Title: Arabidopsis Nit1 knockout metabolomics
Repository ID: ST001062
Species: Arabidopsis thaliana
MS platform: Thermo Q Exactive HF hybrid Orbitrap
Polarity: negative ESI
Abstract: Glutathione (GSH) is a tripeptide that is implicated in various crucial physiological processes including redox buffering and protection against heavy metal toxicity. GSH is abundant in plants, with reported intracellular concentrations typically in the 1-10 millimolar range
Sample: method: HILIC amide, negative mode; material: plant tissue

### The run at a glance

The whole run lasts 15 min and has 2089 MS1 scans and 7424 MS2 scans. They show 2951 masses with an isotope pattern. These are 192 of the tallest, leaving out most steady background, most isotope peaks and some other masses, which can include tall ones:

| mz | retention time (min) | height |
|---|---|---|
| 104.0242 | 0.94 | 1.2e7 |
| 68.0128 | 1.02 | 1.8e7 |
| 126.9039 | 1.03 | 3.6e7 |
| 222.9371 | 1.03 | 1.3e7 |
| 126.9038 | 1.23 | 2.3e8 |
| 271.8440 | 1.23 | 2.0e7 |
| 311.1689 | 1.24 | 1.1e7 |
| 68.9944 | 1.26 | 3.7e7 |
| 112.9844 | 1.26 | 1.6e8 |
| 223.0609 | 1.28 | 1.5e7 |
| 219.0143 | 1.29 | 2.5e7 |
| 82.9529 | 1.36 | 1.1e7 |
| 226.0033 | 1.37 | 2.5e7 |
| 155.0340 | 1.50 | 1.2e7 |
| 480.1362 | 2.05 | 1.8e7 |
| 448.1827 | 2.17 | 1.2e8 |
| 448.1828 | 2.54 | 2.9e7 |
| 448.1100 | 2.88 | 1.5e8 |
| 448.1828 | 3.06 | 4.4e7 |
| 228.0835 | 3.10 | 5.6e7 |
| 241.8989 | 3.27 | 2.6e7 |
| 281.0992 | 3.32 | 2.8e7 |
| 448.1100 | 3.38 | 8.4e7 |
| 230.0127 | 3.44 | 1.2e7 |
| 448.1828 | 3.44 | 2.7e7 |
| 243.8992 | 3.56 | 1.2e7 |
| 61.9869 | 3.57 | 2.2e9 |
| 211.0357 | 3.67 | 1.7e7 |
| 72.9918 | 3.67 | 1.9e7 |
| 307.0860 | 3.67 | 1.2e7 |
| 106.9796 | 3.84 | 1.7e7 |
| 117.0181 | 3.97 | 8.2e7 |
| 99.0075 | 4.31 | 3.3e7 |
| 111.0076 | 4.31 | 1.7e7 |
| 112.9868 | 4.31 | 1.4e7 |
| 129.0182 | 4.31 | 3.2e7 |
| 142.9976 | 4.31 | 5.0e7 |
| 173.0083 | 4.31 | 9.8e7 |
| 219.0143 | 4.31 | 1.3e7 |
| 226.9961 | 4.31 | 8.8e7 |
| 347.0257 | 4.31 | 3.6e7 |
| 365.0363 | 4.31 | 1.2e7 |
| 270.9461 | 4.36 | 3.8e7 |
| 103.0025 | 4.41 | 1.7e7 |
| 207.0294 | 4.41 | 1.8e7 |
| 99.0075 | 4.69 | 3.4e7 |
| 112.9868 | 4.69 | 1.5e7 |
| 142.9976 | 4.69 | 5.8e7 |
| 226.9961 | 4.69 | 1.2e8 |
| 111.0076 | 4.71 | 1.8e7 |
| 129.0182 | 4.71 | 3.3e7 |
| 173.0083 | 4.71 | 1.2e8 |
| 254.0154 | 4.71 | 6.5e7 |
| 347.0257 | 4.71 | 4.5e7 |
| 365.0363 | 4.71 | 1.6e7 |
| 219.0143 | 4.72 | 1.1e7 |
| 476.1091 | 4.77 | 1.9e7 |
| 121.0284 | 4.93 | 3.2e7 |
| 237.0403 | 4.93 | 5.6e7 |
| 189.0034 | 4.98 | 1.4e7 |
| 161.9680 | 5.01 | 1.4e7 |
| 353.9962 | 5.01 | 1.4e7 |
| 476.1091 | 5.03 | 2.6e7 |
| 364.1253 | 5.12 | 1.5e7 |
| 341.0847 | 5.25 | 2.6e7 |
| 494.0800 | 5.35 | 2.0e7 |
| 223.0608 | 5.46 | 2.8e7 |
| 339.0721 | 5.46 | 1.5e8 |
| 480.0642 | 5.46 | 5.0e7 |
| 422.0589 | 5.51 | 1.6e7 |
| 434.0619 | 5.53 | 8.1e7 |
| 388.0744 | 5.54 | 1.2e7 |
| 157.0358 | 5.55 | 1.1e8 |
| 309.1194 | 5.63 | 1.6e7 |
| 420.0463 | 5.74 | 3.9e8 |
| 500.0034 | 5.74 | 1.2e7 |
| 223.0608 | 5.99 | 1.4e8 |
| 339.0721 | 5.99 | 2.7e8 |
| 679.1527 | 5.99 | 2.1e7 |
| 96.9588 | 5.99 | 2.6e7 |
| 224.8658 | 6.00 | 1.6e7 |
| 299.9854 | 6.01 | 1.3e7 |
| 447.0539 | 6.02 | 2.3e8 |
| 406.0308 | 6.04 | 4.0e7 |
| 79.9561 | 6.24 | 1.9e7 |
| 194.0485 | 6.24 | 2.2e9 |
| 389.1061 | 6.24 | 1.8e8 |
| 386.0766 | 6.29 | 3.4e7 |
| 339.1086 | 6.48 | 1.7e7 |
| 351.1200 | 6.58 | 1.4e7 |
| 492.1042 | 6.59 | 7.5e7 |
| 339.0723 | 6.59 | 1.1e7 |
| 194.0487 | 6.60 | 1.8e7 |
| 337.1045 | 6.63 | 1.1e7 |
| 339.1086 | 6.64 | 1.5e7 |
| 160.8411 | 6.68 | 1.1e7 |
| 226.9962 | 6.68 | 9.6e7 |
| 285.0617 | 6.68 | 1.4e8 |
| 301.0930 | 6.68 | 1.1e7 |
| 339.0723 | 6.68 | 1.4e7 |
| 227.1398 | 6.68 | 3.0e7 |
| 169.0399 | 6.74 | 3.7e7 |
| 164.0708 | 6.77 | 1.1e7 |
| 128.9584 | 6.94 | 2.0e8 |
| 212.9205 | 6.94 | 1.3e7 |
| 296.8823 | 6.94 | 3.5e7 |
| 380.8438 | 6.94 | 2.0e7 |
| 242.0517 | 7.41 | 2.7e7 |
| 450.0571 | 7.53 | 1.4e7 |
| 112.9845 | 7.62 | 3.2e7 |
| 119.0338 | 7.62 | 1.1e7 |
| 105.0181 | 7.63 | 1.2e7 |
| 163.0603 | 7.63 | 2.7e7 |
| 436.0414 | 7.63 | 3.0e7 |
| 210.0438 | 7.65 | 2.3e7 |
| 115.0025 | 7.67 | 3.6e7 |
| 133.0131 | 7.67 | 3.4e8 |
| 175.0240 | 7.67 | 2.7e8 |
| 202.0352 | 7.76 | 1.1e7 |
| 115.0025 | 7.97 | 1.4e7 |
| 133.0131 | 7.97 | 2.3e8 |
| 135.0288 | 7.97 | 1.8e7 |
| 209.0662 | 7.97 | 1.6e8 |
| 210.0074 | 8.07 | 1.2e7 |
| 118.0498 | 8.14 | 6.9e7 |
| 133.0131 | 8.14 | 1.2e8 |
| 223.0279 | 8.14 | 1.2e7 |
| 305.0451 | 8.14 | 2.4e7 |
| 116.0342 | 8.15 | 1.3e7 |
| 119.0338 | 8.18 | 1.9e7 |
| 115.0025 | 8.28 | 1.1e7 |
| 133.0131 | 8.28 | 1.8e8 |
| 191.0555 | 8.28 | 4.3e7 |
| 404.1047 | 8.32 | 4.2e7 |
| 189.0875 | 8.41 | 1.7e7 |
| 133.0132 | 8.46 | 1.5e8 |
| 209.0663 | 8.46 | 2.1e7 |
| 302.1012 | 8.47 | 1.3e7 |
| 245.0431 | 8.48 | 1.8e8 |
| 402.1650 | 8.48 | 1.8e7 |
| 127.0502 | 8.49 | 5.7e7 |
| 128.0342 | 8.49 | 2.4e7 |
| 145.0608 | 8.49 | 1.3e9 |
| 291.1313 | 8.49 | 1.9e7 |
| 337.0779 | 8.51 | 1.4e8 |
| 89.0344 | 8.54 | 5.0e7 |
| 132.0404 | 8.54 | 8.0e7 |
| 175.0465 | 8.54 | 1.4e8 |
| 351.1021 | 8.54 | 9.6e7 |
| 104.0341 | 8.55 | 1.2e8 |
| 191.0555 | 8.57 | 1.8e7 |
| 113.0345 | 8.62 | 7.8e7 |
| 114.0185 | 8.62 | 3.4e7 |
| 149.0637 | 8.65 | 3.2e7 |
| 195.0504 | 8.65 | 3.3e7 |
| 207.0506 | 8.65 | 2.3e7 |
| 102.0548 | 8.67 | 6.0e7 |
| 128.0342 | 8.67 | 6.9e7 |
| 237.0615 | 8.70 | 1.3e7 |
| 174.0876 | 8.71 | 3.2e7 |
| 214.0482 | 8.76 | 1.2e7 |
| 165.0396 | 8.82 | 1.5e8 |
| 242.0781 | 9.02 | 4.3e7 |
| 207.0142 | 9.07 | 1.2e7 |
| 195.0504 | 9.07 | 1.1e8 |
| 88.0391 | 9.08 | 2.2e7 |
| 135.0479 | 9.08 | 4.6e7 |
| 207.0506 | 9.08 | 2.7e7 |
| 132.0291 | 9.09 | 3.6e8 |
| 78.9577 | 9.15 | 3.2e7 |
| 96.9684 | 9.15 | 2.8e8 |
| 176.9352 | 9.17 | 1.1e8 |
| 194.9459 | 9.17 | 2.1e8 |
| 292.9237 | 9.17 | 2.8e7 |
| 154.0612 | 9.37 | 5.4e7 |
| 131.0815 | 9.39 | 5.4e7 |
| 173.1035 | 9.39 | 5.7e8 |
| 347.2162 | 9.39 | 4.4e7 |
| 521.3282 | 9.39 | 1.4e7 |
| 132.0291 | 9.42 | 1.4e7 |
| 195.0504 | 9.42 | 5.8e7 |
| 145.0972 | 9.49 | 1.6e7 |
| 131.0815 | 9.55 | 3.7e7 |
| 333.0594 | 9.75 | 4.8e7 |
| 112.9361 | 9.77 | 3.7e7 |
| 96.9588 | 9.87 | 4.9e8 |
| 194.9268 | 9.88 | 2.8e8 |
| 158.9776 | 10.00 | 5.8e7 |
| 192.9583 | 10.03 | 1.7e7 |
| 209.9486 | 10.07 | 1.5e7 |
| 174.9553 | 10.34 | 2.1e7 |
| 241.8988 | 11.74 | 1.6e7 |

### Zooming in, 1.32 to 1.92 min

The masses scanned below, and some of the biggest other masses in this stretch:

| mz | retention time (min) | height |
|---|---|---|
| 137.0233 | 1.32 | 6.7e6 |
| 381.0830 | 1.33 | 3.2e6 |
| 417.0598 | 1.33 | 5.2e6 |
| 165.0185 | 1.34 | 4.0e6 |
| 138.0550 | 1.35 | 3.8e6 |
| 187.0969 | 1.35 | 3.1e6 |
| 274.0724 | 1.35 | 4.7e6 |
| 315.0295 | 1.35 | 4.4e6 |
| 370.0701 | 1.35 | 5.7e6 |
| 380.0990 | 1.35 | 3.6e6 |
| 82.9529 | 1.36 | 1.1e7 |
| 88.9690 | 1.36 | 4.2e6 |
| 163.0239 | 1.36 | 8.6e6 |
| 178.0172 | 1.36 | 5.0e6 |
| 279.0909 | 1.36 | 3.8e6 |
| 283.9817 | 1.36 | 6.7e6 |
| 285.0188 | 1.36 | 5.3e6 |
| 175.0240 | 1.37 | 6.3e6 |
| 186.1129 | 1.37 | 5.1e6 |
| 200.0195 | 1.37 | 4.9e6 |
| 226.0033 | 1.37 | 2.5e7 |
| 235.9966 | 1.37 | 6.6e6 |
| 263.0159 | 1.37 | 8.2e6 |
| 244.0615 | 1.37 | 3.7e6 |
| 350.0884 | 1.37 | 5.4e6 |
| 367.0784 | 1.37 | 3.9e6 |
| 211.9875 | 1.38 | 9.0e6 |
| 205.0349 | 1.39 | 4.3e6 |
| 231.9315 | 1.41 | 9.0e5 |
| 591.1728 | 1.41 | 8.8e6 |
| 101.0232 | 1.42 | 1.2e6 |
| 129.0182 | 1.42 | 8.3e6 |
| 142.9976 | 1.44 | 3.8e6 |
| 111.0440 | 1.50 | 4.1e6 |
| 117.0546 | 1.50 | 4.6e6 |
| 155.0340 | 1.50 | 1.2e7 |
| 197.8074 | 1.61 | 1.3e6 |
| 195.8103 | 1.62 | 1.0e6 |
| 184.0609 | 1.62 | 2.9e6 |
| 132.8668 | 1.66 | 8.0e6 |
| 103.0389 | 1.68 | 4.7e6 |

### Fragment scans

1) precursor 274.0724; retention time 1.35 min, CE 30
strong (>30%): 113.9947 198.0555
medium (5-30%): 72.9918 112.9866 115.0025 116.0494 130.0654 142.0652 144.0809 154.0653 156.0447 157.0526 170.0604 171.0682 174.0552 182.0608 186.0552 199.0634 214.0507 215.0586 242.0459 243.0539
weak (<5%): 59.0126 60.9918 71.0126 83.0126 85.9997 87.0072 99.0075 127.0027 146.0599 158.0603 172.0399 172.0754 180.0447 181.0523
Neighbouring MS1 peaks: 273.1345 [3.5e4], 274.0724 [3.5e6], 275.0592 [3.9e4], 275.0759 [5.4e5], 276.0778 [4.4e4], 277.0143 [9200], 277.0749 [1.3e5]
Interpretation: The ion is C14H12NO5-.
Assigned peaks:
  m/z 72.9918 C2HO3-
  m/z 99.0075 C4H3O3-
  m/z 112.9866 C4HO4-
  m/z 113.9947 C4H2O4-•
  m/z 115.0025 C4H3O4-
  m/z 116.0494 C8H6N-
  m/z 127.0027 C5H3O4-
  m/z 130.0654 C9H8N-
  m/z 142.0652 C10H8N-
  m/z 144.0809 C10H10N-
  m/z 146.0599 C9H8NO-
  m/z 154.0653 C11H8N-
  m/z 156.0447 C10H6NO-
  m/z 157.0526 C10H7NO-•
  m/z 158.0603 C10H8NO-
  m/z 170.0604 C11H8NO-
  m/z 172.0399 C10H6NO2-
  m/z 172.0754 C11H10NO-
  m/z 174.0552 C10H8NO2-
  m/z 182.0608 C12H8NO- (loss of C2H4O4)
  m/z 186.0552 C11H8NO2- (loss of C3H4O3)
  m/z 198.0555 C12H8NO2- (loss of C2H4O3)

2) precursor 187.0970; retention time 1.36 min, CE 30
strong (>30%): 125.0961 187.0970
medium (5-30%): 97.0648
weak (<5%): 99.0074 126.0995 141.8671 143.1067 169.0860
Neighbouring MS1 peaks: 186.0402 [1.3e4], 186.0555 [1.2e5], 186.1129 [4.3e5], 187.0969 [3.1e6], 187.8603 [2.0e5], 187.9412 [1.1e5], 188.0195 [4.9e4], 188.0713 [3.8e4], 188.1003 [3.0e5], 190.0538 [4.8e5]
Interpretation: Likely formula C9H16O4 ([M-H]-, ion C9H15O4-).
Possible structures for C9H16O4 [M-H]- (probability):
  Azelaic acid, O=C(O)CCCCCCCC(=O)O: 0.30
  something else: 0.70
Assigned peaks:
  m/z 97.0648 C6H9O- (loss of C3H6O3)
  m/z 125.0961 C8H13O- (loss of CH2O3)
  m/z 143.1067 C8H15O2- (loss of CO2)
  m/z 187.0970 C9H15O4- (precursor)

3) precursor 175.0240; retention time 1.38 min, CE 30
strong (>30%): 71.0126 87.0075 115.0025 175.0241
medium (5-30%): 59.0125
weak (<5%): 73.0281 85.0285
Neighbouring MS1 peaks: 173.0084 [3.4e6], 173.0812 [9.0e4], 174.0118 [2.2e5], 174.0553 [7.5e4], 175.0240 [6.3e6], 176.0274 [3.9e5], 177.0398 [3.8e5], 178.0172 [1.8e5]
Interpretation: Neutral formula C6H8O6 ([M-H]-); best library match Ascorbic acid, SMILES O=C1OC(C(O)CO)C(O)=C1O. Ambiguous: OCC(O)c1oc(O)c(O)c1O fits too. Class: Organoheterocyclic compounds / Dihydrofurans.
Assigned peaks:
  m/z 59.0125 C2H3O2-
  m/z 71.0126 C3H3O2-
  m/z 73.0281 C3H5O2-
  m/z 85.0285 C4H5O2- (loss of C2H2O4)
  m/z 87.0075 C3H3O3- (loss of C3H4O3)
  m/z 115.0025 C4H3O4- (loss of C2H4O2)
  m/z 175.0241 C6H7O6- (precursor)

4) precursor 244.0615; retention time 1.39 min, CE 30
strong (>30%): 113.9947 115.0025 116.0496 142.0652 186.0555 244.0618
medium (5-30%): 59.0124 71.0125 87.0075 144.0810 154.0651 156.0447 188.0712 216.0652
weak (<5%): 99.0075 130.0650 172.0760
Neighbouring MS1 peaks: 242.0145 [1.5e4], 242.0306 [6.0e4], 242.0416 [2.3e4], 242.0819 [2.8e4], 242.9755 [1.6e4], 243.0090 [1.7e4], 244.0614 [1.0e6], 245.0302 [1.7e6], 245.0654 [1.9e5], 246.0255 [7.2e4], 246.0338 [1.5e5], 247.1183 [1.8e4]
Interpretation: The ion is C13H10NO4-.
Assigned peaks:
  m/z 59.0124 C2H3O2-
  m/z 71.0125 C3H3O2-
  m/z 87.0075 C3H3O3-
  m/z 99.0075 C4H3O3-
  m/z 113.9947 C4H2O4-•
  m/z 115.0025 C4H3O4-
  m/z 116.0496 C8H6N-
  m/z 130.0650 C9H8N-
  m/z 142.0652 C10H8N-
  m/z 144.0810 C10H10N- (loss of C3O4)
  m/z 154.0651 C11H8N- (loss of C2H2O4)
  m/z 156.0447 C10H6NO- (loss of C3H4O3)
  m/z 172.0760 C11H10NO- (loss of C2O3)
  m/z 186.0555 C11H8NO2- (loss of C2H2O2)
  m/z 188.0712 C11H10NO2- (loss of C2O2)
  m/z 216.0652 C12H10NO3- (loss of CO)
  m/z 244.0618 C13H10NO4- (precursor)

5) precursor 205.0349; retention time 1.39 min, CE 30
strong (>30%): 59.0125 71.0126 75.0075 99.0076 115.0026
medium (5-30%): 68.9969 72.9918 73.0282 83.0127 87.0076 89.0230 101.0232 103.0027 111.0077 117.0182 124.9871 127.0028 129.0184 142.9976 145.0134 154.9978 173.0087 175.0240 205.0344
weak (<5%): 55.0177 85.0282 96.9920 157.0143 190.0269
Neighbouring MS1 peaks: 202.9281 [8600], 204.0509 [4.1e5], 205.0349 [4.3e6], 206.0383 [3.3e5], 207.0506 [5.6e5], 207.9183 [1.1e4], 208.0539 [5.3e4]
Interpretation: The ion is C7H9O7-.
Assigned peaks:
  m/z 59.0125 C2H3O2-
  m/z 68.9969 C3HO2-
  m/z 71.0126 C3H3O2-
  m/z 72.9918 C2HO3-
  m/z 73.0282 C3H5O2-
  m/z 75.0075 C2H3O3-
  m/z 83.0127 C4H3O2-
  m/z 87.0076 C3H3O3-
  m/z 89.0230 C3H5O3-
  m/z 99.0076 C4H3O3-
  m/z 101.0232 C4H5O3-
  m/z 103.0027 C3H3O4-
  m/z 111.0077 C5H3O3- (loss of C2H6O4)
  m/z 115.0026 C4H3O4- (loss of C3H6O3)
  m/z 117.0182 C4H5O4- (loss of C3H4O3)
  m/z 127.0028 C5H3O4- (loss of C2H6O3)
  m/z 129.0184 C5H5O4- (loss of C2H4O3)
  m/z 142.9976 C5H3O5- (loss of C2H6O2)
  m/z 145.0134 C5H5O5- (loss of C2H4O2)
  m/z 173.0087 C6H5O6- (loss of CH4O)
  m/z 175.0240 C6H7O6- (loss of CH2O)
  m/z 205.0344 C7H9O7- (precursor)

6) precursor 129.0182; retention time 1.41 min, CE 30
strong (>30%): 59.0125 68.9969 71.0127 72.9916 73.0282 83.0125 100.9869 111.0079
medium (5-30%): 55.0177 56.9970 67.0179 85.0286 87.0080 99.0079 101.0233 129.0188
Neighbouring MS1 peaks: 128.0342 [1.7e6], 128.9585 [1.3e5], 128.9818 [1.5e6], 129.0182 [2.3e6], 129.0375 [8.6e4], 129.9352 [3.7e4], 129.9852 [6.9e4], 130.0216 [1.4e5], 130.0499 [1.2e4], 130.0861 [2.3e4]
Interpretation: The ion is C5H5O4-.
Assigned peaks:
  m/z 55.0177 C3H3O- (loss of C2H2O3)
  m/z 56.9970 C2HO2- (loss of C3H4O2)
  m/z 59.0125 C2H3O2- (loss of C3H2O2)
  m/z 67.0179 C4H3O- (loss of CH2O3)
  m/z 68.9969 C3HO2- (loss of C2H4O2)
  m/z 71.0127 C3H3O2- (loss of C2H2O2)
  m/z 72.9916 C2HO3- (loss of C3H4O)
  m/z 73.0282 C3H5O2- (loss of C2O2)
  m/z 83.0125 C4H3O2- (loss of CH2O2)
  m/z 85.0286 C4H5O2- (loss of CO2)
  m/z 87.0080 C3H3O3- (loss of C2H2O)
  m/z 99.0079 C4H3O3- (loss of CH2O)
  m/z 100.9869 C3HO4- (loss of C2H4)
  m/z 101.0233 C4H5O3- (loss of CO)
  m/z 111.0079 C5H3O3- (loss of H2O)
  m/z 129.0188 C5H5O4- (precursor)

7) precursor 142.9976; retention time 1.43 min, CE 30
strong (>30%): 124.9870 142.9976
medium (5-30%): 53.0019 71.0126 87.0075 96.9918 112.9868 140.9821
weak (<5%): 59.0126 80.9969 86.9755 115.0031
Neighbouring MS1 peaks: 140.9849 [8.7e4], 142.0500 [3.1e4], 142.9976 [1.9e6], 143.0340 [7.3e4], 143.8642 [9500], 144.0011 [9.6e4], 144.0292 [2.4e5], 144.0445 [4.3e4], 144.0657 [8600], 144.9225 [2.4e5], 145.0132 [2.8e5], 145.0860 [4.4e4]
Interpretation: The ion is C5H3O5-.
Assigned peaks:
  m/z 53.0019 C3HO- (loss of C2H2O4)
  m/z 59.0126 C2H3O2- (loss of C3O3)
  m/z 71.0126 C3H3O2- (loss of C2O3)
  m/z 80.9969 C4HO2- (loss of CH2O3)
  m/z 87.0075 C3H3O3- (loss of C2O2)
  m/z 96.9918 C4HO3- (loss of CH2O2)
  m/z 112.9868 C4HO4- (loss of CH2O)
  m/z 115.0031 C4H3O4- (loss of CO)
  m/z 142.9976 C5H3O5- (precursor)

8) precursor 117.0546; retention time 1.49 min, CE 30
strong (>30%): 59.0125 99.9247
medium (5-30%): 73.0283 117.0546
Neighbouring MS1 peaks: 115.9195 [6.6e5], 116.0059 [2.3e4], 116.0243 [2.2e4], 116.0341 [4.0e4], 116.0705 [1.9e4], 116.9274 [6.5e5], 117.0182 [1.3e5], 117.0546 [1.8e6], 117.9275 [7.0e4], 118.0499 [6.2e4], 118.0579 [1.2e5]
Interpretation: The ion is C5H9O3-.
Assigned peaks:
  m/z 59.0125 C2H3O2- (loss of C3H6O)
  m/z 73.0283 C3H5O2- (loss of C2H4O)
  m/z 117.0546 C5H9O3- (precursor)

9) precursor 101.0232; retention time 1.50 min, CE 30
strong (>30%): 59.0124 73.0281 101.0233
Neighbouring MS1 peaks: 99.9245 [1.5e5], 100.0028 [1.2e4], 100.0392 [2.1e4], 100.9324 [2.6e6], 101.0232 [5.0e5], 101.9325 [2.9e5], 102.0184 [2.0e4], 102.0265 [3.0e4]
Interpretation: The ion is C4H5O3-.
Assigned peaks:
  m/z 59.0124 C2H3O2- (loss of C2H2O)
  m/z 73.0281 C3H5O2- (loss of CO)
  m/z 101.0233 C4H5O3- (precursor)

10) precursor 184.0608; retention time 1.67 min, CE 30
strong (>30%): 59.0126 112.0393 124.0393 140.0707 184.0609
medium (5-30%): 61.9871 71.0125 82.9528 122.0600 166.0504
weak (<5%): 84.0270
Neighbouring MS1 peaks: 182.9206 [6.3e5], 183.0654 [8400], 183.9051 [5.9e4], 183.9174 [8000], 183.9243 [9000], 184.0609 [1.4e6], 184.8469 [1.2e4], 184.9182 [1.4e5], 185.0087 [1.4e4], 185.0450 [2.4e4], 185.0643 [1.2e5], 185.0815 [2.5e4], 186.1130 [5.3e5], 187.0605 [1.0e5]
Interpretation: The ion is C8H10NO4-.
Assigned peaks:
  m/z 59.0126 C2H3O2-
  m/z 71.0125 C3H3O2-
  m/z 112.0393 C5H6NO2- (loss of C3H4O2)
  m/z 122.0600 C7H8NO- (loss of CH2O3)
  m/z 124.0393 C6H6NO2- (loss of C2H4O2)
  m/z 140.0707 C7H10NO2- (loss of CO2)
  m/z 166.0504 C8H8NO3- (loss of H2O)
  m/z 184.0609 C8H10NO4- (precursor)

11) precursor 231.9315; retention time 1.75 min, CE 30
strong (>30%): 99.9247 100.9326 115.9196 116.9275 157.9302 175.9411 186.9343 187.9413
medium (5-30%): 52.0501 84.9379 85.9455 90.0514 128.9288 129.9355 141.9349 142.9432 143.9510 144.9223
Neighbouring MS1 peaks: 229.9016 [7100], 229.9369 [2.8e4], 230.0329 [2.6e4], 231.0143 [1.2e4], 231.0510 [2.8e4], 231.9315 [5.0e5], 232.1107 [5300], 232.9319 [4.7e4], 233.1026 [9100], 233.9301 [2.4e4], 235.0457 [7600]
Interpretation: Reads as inorganic or metal-containing ion.

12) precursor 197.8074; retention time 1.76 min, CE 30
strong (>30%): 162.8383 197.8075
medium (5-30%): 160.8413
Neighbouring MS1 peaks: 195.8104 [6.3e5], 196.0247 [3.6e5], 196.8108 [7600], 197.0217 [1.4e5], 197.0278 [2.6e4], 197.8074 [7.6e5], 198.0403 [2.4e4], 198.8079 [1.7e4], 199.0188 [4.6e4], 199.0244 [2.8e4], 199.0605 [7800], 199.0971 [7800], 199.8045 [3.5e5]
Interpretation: Reads as inorganic or metal-containing ion. This scan alone may not settle the call.

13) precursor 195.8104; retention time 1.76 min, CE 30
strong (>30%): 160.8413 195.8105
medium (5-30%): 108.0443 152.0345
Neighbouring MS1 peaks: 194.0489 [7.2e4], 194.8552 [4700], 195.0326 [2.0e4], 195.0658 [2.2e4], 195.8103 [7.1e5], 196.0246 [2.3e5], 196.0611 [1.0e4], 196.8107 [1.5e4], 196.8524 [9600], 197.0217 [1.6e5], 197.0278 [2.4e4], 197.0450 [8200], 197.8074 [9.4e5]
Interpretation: Reads as inorganic or metal-containing ion. This scan alone may not settle the call.

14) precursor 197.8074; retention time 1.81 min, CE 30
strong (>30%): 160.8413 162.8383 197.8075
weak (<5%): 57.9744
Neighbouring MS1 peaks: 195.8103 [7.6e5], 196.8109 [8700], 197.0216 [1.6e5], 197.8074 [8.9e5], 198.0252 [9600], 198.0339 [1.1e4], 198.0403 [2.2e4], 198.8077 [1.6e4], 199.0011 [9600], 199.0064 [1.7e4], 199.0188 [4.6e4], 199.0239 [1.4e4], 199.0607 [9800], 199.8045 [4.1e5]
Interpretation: Reads as inorganic or metal-containing ion. This scan alone may not settle the call.

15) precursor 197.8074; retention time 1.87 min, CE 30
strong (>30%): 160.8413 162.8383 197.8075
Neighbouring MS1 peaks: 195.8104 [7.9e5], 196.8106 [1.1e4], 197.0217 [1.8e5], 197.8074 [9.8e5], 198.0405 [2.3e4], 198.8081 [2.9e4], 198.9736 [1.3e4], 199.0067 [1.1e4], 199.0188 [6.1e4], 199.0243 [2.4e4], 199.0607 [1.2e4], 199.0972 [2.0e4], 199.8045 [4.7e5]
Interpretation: Reads as inorganic or metal-containing ion. This scan alone may not settle the call.

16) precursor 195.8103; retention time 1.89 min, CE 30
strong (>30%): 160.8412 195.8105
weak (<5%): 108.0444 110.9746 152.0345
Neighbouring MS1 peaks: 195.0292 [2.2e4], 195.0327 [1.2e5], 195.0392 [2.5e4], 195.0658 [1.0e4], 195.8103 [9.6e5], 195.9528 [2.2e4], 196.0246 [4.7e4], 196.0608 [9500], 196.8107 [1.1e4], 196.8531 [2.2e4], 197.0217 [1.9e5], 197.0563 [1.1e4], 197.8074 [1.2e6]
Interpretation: Reads as inorganic or metal-containing ion.

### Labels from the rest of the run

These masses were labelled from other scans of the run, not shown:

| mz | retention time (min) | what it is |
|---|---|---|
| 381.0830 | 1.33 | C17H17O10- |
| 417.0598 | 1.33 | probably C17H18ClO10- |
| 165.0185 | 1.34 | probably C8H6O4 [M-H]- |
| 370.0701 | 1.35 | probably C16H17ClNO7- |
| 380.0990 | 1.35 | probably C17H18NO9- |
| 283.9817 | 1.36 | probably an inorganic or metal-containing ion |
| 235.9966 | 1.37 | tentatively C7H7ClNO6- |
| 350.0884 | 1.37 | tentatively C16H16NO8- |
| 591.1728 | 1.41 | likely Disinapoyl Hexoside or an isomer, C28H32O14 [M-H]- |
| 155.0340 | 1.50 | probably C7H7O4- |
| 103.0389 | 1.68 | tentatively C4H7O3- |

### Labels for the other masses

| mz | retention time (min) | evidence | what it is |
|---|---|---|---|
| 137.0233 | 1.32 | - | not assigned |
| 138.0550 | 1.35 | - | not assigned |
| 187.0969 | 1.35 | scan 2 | probably C9H16O4 [M-H]- |
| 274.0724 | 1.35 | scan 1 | C14H12NO5- |
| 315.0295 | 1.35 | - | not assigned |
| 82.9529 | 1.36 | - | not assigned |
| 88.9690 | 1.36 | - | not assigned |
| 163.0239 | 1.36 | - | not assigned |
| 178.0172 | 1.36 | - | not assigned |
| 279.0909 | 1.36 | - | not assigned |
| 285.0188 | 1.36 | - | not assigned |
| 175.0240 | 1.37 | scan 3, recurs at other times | putatively Ascorbic acid or an isomer, C6H8O6 [M-H]- (perhaps background, or a peak's tail) |
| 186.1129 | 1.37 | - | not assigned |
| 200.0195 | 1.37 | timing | probably [M-H]- of the molecule that gives 235.9966 (tentatively C7H7NO6) |
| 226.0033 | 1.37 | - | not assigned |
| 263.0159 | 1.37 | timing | probably [M+NO3]- of the molecule that gives 235.9966 (tentatively C7H7NO6) |
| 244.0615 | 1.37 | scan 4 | C13H10NO4- |
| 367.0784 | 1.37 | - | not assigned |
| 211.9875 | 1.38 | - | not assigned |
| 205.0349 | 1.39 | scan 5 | C7H9O7- |
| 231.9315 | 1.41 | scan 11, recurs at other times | probably an inorganic or metal-containing ion (perhaps background, or a peak's tail) |
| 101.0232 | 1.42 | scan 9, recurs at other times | C4H5O3- (perhaps background, or a peak's tail) |
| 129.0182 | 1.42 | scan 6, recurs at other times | C5H5O4- (perhaps background, or a peak's tail) |
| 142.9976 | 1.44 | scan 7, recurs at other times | C5H3O5- (perhaps background, or a peak's tail) |
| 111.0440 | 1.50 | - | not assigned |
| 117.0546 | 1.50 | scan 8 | C5H9O3- |
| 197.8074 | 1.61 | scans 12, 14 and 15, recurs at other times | probably an inorganic or metal-containing ion (perhaps background, or a peak's tail) |
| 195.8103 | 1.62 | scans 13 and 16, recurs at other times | probably an inorganic or metal-containing ion (perhaps background, or a peak's tail) |
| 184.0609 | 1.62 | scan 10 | C8H10NO4- |
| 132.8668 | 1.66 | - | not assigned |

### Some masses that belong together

- At 1.37 min, 3 masses probably come from one molecule, C7H7NO6: 235.9966 [M+Cl]-, 200.0195 [M-H]- and 263.0159 [M+NO3]-.